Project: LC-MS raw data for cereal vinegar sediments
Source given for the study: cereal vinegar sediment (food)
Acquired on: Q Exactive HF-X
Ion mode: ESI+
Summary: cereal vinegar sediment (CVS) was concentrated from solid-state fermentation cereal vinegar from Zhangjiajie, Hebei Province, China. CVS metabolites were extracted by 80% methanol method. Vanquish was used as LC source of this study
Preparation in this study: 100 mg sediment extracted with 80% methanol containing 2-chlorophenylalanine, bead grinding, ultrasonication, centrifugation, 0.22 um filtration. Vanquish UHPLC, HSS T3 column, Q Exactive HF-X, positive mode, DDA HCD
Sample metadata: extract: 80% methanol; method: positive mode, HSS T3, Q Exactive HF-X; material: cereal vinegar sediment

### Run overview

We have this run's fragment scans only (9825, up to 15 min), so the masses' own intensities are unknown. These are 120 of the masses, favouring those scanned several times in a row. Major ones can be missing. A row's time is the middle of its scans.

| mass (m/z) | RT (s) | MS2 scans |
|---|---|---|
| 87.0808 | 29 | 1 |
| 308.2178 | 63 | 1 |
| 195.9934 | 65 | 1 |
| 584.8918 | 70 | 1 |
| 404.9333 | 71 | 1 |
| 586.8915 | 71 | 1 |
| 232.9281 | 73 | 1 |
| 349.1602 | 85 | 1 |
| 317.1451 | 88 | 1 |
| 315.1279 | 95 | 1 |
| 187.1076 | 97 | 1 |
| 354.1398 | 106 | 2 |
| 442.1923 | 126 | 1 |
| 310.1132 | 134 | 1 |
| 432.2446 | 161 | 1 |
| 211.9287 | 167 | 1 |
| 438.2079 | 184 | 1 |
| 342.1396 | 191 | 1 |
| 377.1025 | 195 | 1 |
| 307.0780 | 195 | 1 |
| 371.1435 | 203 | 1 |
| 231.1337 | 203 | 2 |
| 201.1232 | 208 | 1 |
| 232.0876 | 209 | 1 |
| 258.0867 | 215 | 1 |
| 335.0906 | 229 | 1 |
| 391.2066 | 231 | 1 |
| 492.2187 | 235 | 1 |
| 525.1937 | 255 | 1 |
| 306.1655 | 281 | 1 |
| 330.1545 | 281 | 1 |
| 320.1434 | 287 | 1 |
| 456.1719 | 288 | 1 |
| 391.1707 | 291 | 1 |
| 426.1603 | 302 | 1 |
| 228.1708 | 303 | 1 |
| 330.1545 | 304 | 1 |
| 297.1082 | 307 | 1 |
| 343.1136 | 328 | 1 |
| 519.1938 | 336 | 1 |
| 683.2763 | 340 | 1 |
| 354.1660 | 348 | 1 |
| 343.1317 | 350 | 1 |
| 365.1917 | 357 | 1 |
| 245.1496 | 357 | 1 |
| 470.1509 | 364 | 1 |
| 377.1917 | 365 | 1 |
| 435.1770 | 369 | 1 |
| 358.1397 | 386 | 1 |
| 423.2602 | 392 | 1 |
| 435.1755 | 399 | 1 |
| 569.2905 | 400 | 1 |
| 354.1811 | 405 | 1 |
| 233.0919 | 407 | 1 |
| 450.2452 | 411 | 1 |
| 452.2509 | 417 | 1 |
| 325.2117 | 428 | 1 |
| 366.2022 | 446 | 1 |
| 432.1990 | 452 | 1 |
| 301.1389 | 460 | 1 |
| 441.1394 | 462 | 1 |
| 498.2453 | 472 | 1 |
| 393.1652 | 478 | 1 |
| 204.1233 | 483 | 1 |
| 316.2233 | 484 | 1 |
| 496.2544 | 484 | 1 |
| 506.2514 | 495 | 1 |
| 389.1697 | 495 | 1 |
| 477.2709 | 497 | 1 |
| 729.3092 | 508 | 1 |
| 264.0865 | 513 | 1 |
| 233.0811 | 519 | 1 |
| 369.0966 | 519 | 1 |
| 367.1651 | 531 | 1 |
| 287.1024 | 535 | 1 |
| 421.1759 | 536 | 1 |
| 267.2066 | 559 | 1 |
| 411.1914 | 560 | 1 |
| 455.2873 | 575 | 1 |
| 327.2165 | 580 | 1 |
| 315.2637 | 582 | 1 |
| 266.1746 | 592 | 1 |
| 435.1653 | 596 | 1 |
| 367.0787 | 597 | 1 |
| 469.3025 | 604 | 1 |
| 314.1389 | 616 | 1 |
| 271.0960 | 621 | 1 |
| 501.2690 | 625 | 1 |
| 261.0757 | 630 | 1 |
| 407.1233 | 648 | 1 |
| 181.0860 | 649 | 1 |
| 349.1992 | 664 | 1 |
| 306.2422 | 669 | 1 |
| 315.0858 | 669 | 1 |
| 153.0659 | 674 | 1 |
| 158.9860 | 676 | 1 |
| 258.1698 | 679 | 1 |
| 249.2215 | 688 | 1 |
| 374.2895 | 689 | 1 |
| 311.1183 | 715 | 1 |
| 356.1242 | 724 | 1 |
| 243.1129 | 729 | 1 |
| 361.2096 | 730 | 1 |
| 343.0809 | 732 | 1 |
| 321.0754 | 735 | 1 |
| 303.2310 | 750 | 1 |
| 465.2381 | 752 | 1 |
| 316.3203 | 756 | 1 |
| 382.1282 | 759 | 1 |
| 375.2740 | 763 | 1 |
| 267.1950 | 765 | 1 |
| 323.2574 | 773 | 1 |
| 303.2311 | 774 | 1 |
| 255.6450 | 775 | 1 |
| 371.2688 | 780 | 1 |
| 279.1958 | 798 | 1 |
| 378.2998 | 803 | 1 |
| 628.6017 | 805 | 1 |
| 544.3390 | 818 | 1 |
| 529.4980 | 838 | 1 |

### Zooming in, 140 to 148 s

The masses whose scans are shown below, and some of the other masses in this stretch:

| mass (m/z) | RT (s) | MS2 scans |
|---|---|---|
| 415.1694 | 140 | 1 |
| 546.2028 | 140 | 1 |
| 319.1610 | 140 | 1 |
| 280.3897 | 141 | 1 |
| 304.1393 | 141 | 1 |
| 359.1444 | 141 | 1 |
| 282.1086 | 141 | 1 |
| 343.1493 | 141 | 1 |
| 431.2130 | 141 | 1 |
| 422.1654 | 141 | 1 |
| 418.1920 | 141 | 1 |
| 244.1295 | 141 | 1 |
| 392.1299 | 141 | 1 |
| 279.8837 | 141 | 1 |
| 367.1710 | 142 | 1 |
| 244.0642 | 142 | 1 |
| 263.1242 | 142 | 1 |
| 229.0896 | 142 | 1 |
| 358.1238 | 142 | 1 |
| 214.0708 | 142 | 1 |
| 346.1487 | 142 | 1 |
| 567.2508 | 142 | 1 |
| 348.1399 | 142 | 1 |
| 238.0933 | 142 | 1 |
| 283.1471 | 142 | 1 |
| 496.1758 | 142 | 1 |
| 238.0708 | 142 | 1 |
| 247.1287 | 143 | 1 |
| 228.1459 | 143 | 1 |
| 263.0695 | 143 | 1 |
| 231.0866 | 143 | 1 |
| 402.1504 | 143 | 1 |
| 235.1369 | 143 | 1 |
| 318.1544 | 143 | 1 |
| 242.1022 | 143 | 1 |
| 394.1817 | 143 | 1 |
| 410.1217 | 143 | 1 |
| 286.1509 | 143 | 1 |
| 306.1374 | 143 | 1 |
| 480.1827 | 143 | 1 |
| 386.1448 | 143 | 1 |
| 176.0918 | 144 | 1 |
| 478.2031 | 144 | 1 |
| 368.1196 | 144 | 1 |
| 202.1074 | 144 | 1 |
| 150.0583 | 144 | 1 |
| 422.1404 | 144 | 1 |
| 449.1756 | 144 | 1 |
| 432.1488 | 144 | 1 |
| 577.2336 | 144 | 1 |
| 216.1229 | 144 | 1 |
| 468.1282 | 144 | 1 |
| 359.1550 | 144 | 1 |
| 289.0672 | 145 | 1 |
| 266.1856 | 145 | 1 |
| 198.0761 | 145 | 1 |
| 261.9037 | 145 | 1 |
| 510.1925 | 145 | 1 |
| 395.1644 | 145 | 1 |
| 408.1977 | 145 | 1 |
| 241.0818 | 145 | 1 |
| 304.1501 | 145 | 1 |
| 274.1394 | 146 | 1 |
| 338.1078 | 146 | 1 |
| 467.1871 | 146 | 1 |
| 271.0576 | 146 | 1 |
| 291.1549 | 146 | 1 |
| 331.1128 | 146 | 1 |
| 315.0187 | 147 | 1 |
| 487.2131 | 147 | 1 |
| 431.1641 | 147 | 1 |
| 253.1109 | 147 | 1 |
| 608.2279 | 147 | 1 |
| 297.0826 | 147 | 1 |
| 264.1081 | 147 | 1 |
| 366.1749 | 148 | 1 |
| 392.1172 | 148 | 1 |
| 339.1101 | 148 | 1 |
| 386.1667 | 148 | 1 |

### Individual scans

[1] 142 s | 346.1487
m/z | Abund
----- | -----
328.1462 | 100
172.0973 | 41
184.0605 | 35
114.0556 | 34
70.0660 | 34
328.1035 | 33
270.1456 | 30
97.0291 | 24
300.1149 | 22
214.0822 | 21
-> Fragments with one fitting formula: 114.0556 C5H8NO2+, 97.0291 C5H5O2+, 70.0660 C4H8N+. Commonly read as 70.0660 (proline immonium), though other structures fit.

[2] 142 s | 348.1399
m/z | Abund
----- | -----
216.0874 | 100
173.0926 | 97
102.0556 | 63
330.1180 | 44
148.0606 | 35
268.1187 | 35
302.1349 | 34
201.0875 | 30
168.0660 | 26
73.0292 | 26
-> Best ion formula, uncertain: C13H22N3O8+.
Assigned peaks: 302.1349 = C12H20N3O6+ (CH2O2 lost); 216.0874 = C9H14NO5+; 201.0875 = C8H13N2O4+; 173.0926 = C7H13N2O3+; 168.0660 = C8H10NO3+; 148.0606 = C5H10NO4+; 102.0556 = C4H8NO2+; 73.0292 = C3H5O2+

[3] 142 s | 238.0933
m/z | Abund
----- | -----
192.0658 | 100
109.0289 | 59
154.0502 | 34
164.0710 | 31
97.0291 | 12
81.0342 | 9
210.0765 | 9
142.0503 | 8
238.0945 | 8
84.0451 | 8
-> Best formula C9H11N5O3 as [M+H]+; not identified further.
Assigned peaks: 238.0945 = C9H12N5O3+ precursor; 192.0658 = C8H8N4O2+•; 154.0502 = C7H8NO3+ (C2H4N4 lost); 142.0503 = C6H8NO3+ (C3H4N4 lost); 109.0289 = C6H5O2+; 97.0291 = C5H5O2+; 84.0451 = C4H6NO+; 81.0342 = C5H5O+

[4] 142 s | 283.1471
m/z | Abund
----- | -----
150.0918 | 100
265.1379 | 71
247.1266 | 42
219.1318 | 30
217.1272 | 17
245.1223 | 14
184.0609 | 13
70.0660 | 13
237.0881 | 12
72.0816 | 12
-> Candidate ion formulas, none certain: C14H23N2O2S+ 0.84. If right, neutral C14H22N2O2S, [M+H]+. Assuming C14H23N2O2S+: fragments: 265.1379 C14H21N2OS+, 247.1266 C14H19N2S+, 217.1272 C11H21O2S+, 150.0918 C9H12NO+, 72.0816 C4H10N+, 70.0660 C4H8N+. Losses from the precursor: H2O to 265.1379, 2 H2O to 247.1266.

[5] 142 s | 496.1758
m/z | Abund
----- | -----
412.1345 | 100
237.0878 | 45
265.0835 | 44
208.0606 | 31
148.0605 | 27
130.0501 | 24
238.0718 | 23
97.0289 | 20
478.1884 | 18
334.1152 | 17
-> Fragments with one fitting formula: 130.0501 C5H8NO3+, 97.0289 C5H5O2+.

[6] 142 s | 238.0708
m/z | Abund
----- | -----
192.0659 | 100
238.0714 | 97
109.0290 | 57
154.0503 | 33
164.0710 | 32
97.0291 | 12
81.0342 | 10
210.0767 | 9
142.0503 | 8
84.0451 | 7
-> Ion formula C11H12NO5+; adduct and structure open. Class: Carboxylic acids and derivatives.
Assigned peaks: 238.0714 = C11H12NO5+ precursor; 210.0767 = C10H12NO4+ (CO lost); 192.0659 = C10H10NO3+ (CH2O2 lost); 164.0710 = C9H10NO2+ (C2H2O3 lost); 154.0503 = C7H8NO3+ (C4H4O2 lost); 142.0503 = C6H8NO3+ (C5H4O2 lost); 109.0290 = C6H5O2+; 97.0291 = C5H5O2+; 84.0451 = C4H6NO+; 81.0342 = C5H5O+

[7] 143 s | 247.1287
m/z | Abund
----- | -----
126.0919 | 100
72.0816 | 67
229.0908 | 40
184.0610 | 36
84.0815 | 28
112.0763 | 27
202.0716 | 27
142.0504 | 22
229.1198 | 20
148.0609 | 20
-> Losses from the precursor: H2O to 229.1198, C2H7N to 202.0716. Fragments with one fitting formula: 142.0504 C6H8NO3+, 126.0919 C7H12NO+, 112.0763 C6H10NO+, 84.0815 C5H10N+, 72.0816 C4H10N+. Commonly read as 84.0815 (lysine or pipecolate immonium), though other structures fit.

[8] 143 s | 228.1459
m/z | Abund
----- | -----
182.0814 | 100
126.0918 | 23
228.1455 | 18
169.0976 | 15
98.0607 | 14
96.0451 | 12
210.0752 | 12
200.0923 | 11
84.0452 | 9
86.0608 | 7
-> Candidate ion formulas, none certain: C9H18N5O2+ 0.66. Assuming C9H18N5O2+: assigned ions: 169.0976 C8H13N2O2+, 126.0918 C7H12NO+, 98.0607 C5H8NO+, 96.0451 C5H6NO+, 86.0608 C4H8NO+, 84.0452 C4H6NO+.

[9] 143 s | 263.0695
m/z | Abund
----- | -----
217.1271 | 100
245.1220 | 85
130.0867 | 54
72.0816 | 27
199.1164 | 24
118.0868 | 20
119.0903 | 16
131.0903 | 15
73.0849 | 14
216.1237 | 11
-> Fragments with one fitting formula: 130.0867 C6H12NO2+, 118.0868 C5H12NO2+, 72.0816 C4H10N+.

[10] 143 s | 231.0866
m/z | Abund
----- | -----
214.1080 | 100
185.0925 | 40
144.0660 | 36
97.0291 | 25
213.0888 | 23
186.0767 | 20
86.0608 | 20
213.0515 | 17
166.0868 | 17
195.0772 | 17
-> Fragments with one fitting formula: 97.0291 C5H5O2+, 86.0608 C4H8NO+.

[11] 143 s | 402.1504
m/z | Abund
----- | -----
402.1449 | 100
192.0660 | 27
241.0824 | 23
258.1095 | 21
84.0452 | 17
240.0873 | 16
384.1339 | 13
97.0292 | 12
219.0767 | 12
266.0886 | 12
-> Fragments with one fitting formula: 97.0292 C5H5O2+, 84.0452 C4H6NO+. Commonly read as 84.0452 (glutamate or glutamine fragment), though other structures fit.

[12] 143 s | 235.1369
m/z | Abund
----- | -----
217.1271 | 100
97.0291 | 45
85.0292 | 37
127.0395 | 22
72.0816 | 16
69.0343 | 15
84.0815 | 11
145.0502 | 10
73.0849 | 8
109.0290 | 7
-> Best ion formula, uncertain: C10H20NO5+. The selected precursor is its M+1 isotope peak.

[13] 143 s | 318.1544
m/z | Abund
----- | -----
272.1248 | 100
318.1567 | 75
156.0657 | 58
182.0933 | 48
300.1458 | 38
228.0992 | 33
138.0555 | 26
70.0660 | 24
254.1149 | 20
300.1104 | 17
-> Losses from the precursor: H2O to 300.1458. Fragments with one fitting formula: 138.0555 C7H8NO2+, 70.0660 C4H8N+. Commonly read as 70.0660 (proline immonium), though other structures fit.

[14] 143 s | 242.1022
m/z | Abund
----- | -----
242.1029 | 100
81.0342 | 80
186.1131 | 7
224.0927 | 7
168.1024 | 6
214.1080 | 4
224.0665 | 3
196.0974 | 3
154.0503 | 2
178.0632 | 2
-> Ion formula C11H16NO5+; adduct and structure open.
Assigned peaks: 242.1029 = C11H16NO5+ precursor; 224.0927 = C11H14NO4+ (H2O lost); 214.1080 = C10H16NO4+ (CO lost); 186.1131 = C9H16NO3+ (C2O2 lost); 168.1024 = C9H14NO2+ (C2H2O3 lost); 81.0342 = C5H5O+

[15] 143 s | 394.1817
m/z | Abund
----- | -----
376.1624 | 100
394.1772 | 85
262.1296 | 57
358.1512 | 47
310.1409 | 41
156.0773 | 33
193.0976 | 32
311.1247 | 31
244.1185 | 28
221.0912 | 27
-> Fragments with one fitting formula: 156.0773 C6H10N3O2+.

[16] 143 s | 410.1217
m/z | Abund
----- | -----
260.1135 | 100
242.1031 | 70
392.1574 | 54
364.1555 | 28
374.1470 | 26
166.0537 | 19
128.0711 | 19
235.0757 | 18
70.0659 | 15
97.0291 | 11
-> Losses from the precursor: HCl to 374.1470. Fragments with one fitting formula: 128.0711 C6H10NO2+, 97.0291 C5H5O2+, 70.0659 C4H8N+.

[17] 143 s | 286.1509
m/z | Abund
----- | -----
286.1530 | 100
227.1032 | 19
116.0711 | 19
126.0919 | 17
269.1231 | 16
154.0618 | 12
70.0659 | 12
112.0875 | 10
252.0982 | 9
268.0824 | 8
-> Best ion formula, uncertain: C11H20N5O4+.
Assigned peaks: 286.1530 = C11H20N5O4+ precursor; 227.1032 = C10H15N2O4+ (CH5N3 lost); 154.0618 = C6H8N3O2+; 126.0919 = C7H12NO+; 116.0711 = C5H10NO2+; 112.0875 = C5H10N3+; 70.0659 = C4H8N+

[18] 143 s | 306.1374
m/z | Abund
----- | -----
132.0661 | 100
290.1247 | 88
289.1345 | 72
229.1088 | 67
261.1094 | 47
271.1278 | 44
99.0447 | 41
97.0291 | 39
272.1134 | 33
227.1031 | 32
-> Fragments with one fitting formula: 132.0661 C5H10NO3+, 99.0447 C5H7O2+, 97.0291 C5H5O2+.

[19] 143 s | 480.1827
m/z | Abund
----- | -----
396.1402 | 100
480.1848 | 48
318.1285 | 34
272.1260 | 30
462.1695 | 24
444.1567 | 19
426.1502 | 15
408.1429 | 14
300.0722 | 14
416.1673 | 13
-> Best ion formula, uncertain: C18H30N3O12+.
Assigned peaks: 480.1848 = C18H30N3O12+ precursor; 426.1502 = C15H26N2O12+•; 416.1673 = C17H26N3O9+ (CH2O2 + H2O lost); 408.1429 = C18H22N3O8+; 396.1402 = C14H24N2O11+•; 300.0722 = C12H14NO8+; 272.1260 = C11H18N3O5+

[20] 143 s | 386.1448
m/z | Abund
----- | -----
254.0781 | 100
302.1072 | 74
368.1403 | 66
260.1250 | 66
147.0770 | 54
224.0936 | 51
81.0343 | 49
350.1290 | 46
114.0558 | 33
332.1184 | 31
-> Losses from the precursor: C6H10O5 to 224.0936. Fragments with one fitting formula: 147.0770 C5H11N2O3+, 114.0558 C5H8NO2+, 81.0343 C5H5O+.

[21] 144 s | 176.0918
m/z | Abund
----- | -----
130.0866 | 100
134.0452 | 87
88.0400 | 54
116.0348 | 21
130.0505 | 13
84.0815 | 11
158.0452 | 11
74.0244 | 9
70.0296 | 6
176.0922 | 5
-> C7H14NO4+; most likely C7H13NO4 as [M+H]+. No structure assigned.
Assigned peaks: 176.0922 = C7H14NO4+ precursor; 134.0452 = C4H8NO4+ (C3H6 lost); 130.0866 = C6H12NO2+ (CH2O2 lost); 130.0505 = C5H8NO3+ (C2H6O lost); 116.0348 = C4H6NO3+ (C3H8O lost); 88.0400 = C3H6NO2+ (C4H8O2 lost); 84.0815 = C5H10N+ (C2H4O4 lost); 74.0244 = C2H4NO2+; 70.0296 = C3H4NO+

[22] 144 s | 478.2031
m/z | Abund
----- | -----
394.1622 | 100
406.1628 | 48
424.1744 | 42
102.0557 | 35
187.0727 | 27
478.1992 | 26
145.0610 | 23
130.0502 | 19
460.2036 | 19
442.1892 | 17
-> Best ion formula, uncertain: C19H32N3O11+. Another ion of the same compound would help confirm this.
Assigned peaks: 424.1744 = C19H26N3O8+ (3 H2O lost); 406.1628 = C19H24N3O7+; 394.1622 = C18H24N3O7+; 187.0727 = C7H11N2O4+; 145.0610 = C5H9N2O3+; 130.0502 = C5H8NO3+; 102.0557 = C4H8NO2+

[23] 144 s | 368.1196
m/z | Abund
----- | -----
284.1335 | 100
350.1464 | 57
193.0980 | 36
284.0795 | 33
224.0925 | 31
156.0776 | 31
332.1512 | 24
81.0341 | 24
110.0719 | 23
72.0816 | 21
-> Fragments with one fitting formula: 156.0776 C6H10N3O2+, 110.0719 C5H8N3+, 81.0341 C5H5O+, 72.0816 C4H10N+. Commonly read as 110.0719 (histidine immonium), though other structures fit.

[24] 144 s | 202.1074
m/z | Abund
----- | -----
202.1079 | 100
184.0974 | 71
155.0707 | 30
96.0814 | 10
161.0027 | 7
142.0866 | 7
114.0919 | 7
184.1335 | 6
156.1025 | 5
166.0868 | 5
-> Ion formula C9H16NO4+; adduct and structure open.
Assigned peaks: 202.1079 = C9H16NO4+ precursor; 184.0974 = C9H14NO3+ (H2O lost); 166.0868 = C9H12NO2+ (2 H2O lost); 156.1025 = C8H14NO2+ (CH2O2 lost); 155.0707 = C8H11O3+ (CH5NO lost); 142.0866 = C7H12NO2+ (C2H4O2 lost); 114.0919 = C6H12NO+ (C3H4O3 lost); 96.0814 = C6H10N+

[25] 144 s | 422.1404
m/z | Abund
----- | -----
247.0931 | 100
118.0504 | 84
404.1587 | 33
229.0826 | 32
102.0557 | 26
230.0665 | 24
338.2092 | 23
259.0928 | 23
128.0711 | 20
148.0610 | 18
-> C15H24N3O11+; most likely C15H23N3O11 as [M+H]+. No structure assigned.
Assigned peaks: 259.0928 = C10H15N2O6+; 247.0931 = C9H15N2O6+; 230.0665 = C9H12NO6+; 229.0826 = C9H13N2O5+; 148.0610 = C5H10NO4+; 128.0711 = C6H10NO2+; 118.0504 = C4H8NO3+; 102.0557 = C4H8NO2+

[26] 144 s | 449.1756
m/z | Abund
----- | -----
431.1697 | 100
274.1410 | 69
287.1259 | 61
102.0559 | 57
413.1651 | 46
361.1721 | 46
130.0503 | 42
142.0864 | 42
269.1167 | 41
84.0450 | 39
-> Fragments with one fitting formula: 130.0503 C5H8NO3+, 102.0559 C4H8NO2+, 84.0450 C4H6NO+. Commonly read as 84.0450 (glutamate or glutamine fragment), though other structures fit.

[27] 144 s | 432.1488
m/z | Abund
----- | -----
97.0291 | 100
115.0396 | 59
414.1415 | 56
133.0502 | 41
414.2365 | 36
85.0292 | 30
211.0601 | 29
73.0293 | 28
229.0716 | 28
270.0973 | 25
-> Losses from the precursor: H2O to 414.1415, C6H10O5 to 270.0973, C8H13NO5 to 229.0716. Fragments with one fitting formula: 133.0502 C5H9O4+, 115.0396 C5H7O3+, 97.0291 C5H5O2+, 85.0292 C4H5O2+, 73.0293 C3H5O2+.

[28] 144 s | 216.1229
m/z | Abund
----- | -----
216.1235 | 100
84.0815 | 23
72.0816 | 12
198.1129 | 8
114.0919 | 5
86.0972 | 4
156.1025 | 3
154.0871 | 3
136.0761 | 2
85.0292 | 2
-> Ion formula C10H18NO4+; adduct and structure open.
Assigned peaks: 216.1235 = C10H18NO4+ precursor; 198.1129 = C10H16NO3+ (H2O lost); 156.1025 = C8H14NO2+ (C2H4O2 lost); 154.0871 = C8H12NO2+ (C2H6O2 lost); 136.0761 = C8H10NO+; 114.0919 = C6H12NO+; 86.0972 = C5H12N+; 85.0292 = C4H5O2+; 84.0815 = C5H10N+; 72.0816 = C4H10N+

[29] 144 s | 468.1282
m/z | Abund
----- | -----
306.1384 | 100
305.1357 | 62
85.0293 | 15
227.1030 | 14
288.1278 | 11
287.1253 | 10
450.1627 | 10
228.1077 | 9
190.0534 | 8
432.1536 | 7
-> Fragments with one fitting formula: 85.0293 C4H5O2+.

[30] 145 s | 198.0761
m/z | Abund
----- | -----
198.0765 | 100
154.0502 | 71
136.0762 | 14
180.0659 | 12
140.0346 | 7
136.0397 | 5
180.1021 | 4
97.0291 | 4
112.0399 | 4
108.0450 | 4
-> Ion formula C9H12NO4+; adduct and structure open.
Assigned peaks: 198.0765 = C9H12NO4+ precursor; 180.0659 = C9H10NO3+ (H2O lost); 154.0502 = C7H8NO3+ (C2H4O lost); 140.0346 = C6H6NO3+ (C3H6O lost); 136.0762 = C8H10NO+ (CH2O3 lost); 136.0397 = C7H6NO2+ (C2H6O2 lost); 112.0399 = C5H6NO2+ (C4H6O2 lost); 108.0450 = C6H6NO+ (C3H6O3 lost); 97.0291 = C5H5O2+

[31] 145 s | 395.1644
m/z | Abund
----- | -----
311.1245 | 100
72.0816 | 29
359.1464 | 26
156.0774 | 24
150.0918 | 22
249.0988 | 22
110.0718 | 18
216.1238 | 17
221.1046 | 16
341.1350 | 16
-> C15H27N2O10+; most likely C15H26N2O10 as [M+H]+. No structure assigned.
Assigned peaks: 359.1464 = C15H23N2O8+ (2 H2O lost); 341.1350 = C15H21N2O7+ (3 H2O lost); 311.1245 = C14H19N2O6+; 249.0988 = C10H17O7+; 216.1238 = C10H18NO4+; 150.0918 = C9H12NO+; 72.0816 = C4H10N+
Chance of each structure for C15H26N2O10 [M+H]+: 0.15 CC(C)C(NCC1(O)OCC(O)C(O)C1O)C(=O)NC(CC(=O)O)C(=O)O; 0.85 not listed

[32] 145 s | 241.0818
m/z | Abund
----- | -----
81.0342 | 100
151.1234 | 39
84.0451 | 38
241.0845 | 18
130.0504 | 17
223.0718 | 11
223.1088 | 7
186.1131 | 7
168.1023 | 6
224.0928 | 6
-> Ion formula C10H13N2O5+; adduct and structure open. Class: Carboxylic acids and derivatives.
Assigned peaks: 241.0845 = C10H13N2O5+ precursor; 223.0718 = C10H11N2O4+ (H2O lost); 130.0504 = C5H8NO3+; 84.0451 = C4H6NO+; 81.0342 = C5H5O+

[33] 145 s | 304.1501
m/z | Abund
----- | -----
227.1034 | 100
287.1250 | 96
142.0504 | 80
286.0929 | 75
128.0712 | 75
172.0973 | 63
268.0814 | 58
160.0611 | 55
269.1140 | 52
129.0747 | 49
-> Ion formula C12H22N3O6+; adduct and structure open.
Assigned peaks: 287.1250 = C12H19N2O6+ (NH3 lost); 269.1140 = C12H17N2O5+ (H2O + NH3 lost); 227.1034 = C10H15N2O4+ (C2H7NO2 lost); 172.0973 = C8H14NO3+; 160.0611 = C6H10NO4+; 142.0504 = C6H8NO3+; 128.0712 = C6H10NO2+

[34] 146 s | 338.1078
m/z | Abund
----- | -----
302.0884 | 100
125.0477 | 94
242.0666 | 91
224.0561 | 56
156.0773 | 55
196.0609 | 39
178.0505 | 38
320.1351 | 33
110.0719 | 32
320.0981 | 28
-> Ion formula C12H20NO10+; adduct and structure open.
Assigned peaks: 320.0981 = C12H18NO9+ (H2O lost); 302.0884 = C12H16NO8+ (2 H2O lost); 242.0666 = C10H12NO6+; 224.0561 = C10H10NO5+; 196.0609 = C9H10NO4+; 178.0505 = C9H8NO3+; 125.0477 = C6H7NO2+•

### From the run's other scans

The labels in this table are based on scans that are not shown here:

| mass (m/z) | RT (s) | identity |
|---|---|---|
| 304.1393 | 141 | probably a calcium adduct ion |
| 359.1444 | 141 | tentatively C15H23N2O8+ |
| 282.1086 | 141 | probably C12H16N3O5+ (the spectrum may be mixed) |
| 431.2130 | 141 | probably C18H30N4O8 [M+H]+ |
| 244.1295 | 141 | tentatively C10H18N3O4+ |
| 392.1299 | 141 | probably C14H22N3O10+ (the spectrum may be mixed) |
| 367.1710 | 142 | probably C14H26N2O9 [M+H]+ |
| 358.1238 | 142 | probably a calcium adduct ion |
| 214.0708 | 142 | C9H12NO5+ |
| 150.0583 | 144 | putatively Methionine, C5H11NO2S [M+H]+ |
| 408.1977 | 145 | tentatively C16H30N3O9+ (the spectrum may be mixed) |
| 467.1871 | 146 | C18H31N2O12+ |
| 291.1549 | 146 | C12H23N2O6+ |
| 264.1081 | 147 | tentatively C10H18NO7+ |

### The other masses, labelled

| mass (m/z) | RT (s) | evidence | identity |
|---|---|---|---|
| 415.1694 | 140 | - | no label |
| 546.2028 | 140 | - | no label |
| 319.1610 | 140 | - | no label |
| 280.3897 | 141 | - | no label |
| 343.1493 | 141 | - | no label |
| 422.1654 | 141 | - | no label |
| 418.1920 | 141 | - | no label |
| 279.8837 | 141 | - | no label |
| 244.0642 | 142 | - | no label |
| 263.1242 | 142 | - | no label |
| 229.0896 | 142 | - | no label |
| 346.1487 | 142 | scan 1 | no label |
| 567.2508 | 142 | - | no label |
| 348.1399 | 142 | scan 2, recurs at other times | tentatively C13H22N3O8+ (perhaps background, or a peak's tail) |
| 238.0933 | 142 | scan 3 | probably C9H11N5O3 [M+H]+ |
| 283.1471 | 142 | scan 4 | no label |
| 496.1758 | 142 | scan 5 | no label |
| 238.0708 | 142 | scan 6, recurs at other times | C11H12NO5+ (perhaps background, or a peak's tail) |
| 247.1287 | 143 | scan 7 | no label |
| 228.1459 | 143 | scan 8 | no label |
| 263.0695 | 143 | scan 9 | no label |
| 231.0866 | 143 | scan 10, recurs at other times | no label (perhaps background, or a peak's tail) |
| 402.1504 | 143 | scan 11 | no label |
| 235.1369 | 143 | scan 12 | perhaps an isotope peak of C10H20NO5+ |
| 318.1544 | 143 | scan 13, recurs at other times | no label (perhaps background, or a peak's tail) |
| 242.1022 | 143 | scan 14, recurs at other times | C11H16NO5+ (perhaps background, or a peak's tail) |
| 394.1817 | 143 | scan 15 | no label |
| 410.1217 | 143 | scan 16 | no label |
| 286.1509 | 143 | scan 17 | tentatively C11H20N5O4+ |
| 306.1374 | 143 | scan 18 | no label |
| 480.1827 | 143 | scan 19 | tentatively C18H30N3O12+ |
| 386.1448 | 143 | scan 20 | no label |
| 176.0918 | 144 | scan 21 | probably C7H13NO4 [M+H]+ |
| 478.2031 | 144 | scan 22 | tentatively C19H32N3O11+ |
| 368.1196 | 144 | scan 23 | no label |
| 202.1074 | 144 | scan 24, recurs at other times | C9H16NO4+ (perhaps background, or a peak's tail) |
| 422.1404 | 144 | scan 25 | probably C15H23N3O11 [M+H]+ |
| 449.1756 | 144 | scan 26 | no label |
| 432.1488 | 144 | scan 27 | no label |
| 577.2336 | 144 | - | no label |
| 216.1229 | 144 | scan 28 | C10H18NO4+ |
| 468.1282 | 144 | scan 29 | no label |
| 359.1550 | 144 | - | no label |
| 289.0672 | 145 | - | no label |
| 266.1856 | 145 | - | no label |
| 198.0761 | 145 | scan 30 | C9H12NO4+ |
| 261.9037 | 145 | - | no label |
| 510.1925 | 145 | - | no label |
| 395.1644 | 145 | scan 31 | probably C15H26N2O10 [M+H]+ |
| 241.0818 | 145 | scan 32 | C10H13N2O5+ |
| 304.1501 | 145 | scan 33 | C12H22N3O6+ |
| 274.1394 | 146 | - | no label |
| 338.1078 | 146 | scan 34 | C12H20NO10+ |
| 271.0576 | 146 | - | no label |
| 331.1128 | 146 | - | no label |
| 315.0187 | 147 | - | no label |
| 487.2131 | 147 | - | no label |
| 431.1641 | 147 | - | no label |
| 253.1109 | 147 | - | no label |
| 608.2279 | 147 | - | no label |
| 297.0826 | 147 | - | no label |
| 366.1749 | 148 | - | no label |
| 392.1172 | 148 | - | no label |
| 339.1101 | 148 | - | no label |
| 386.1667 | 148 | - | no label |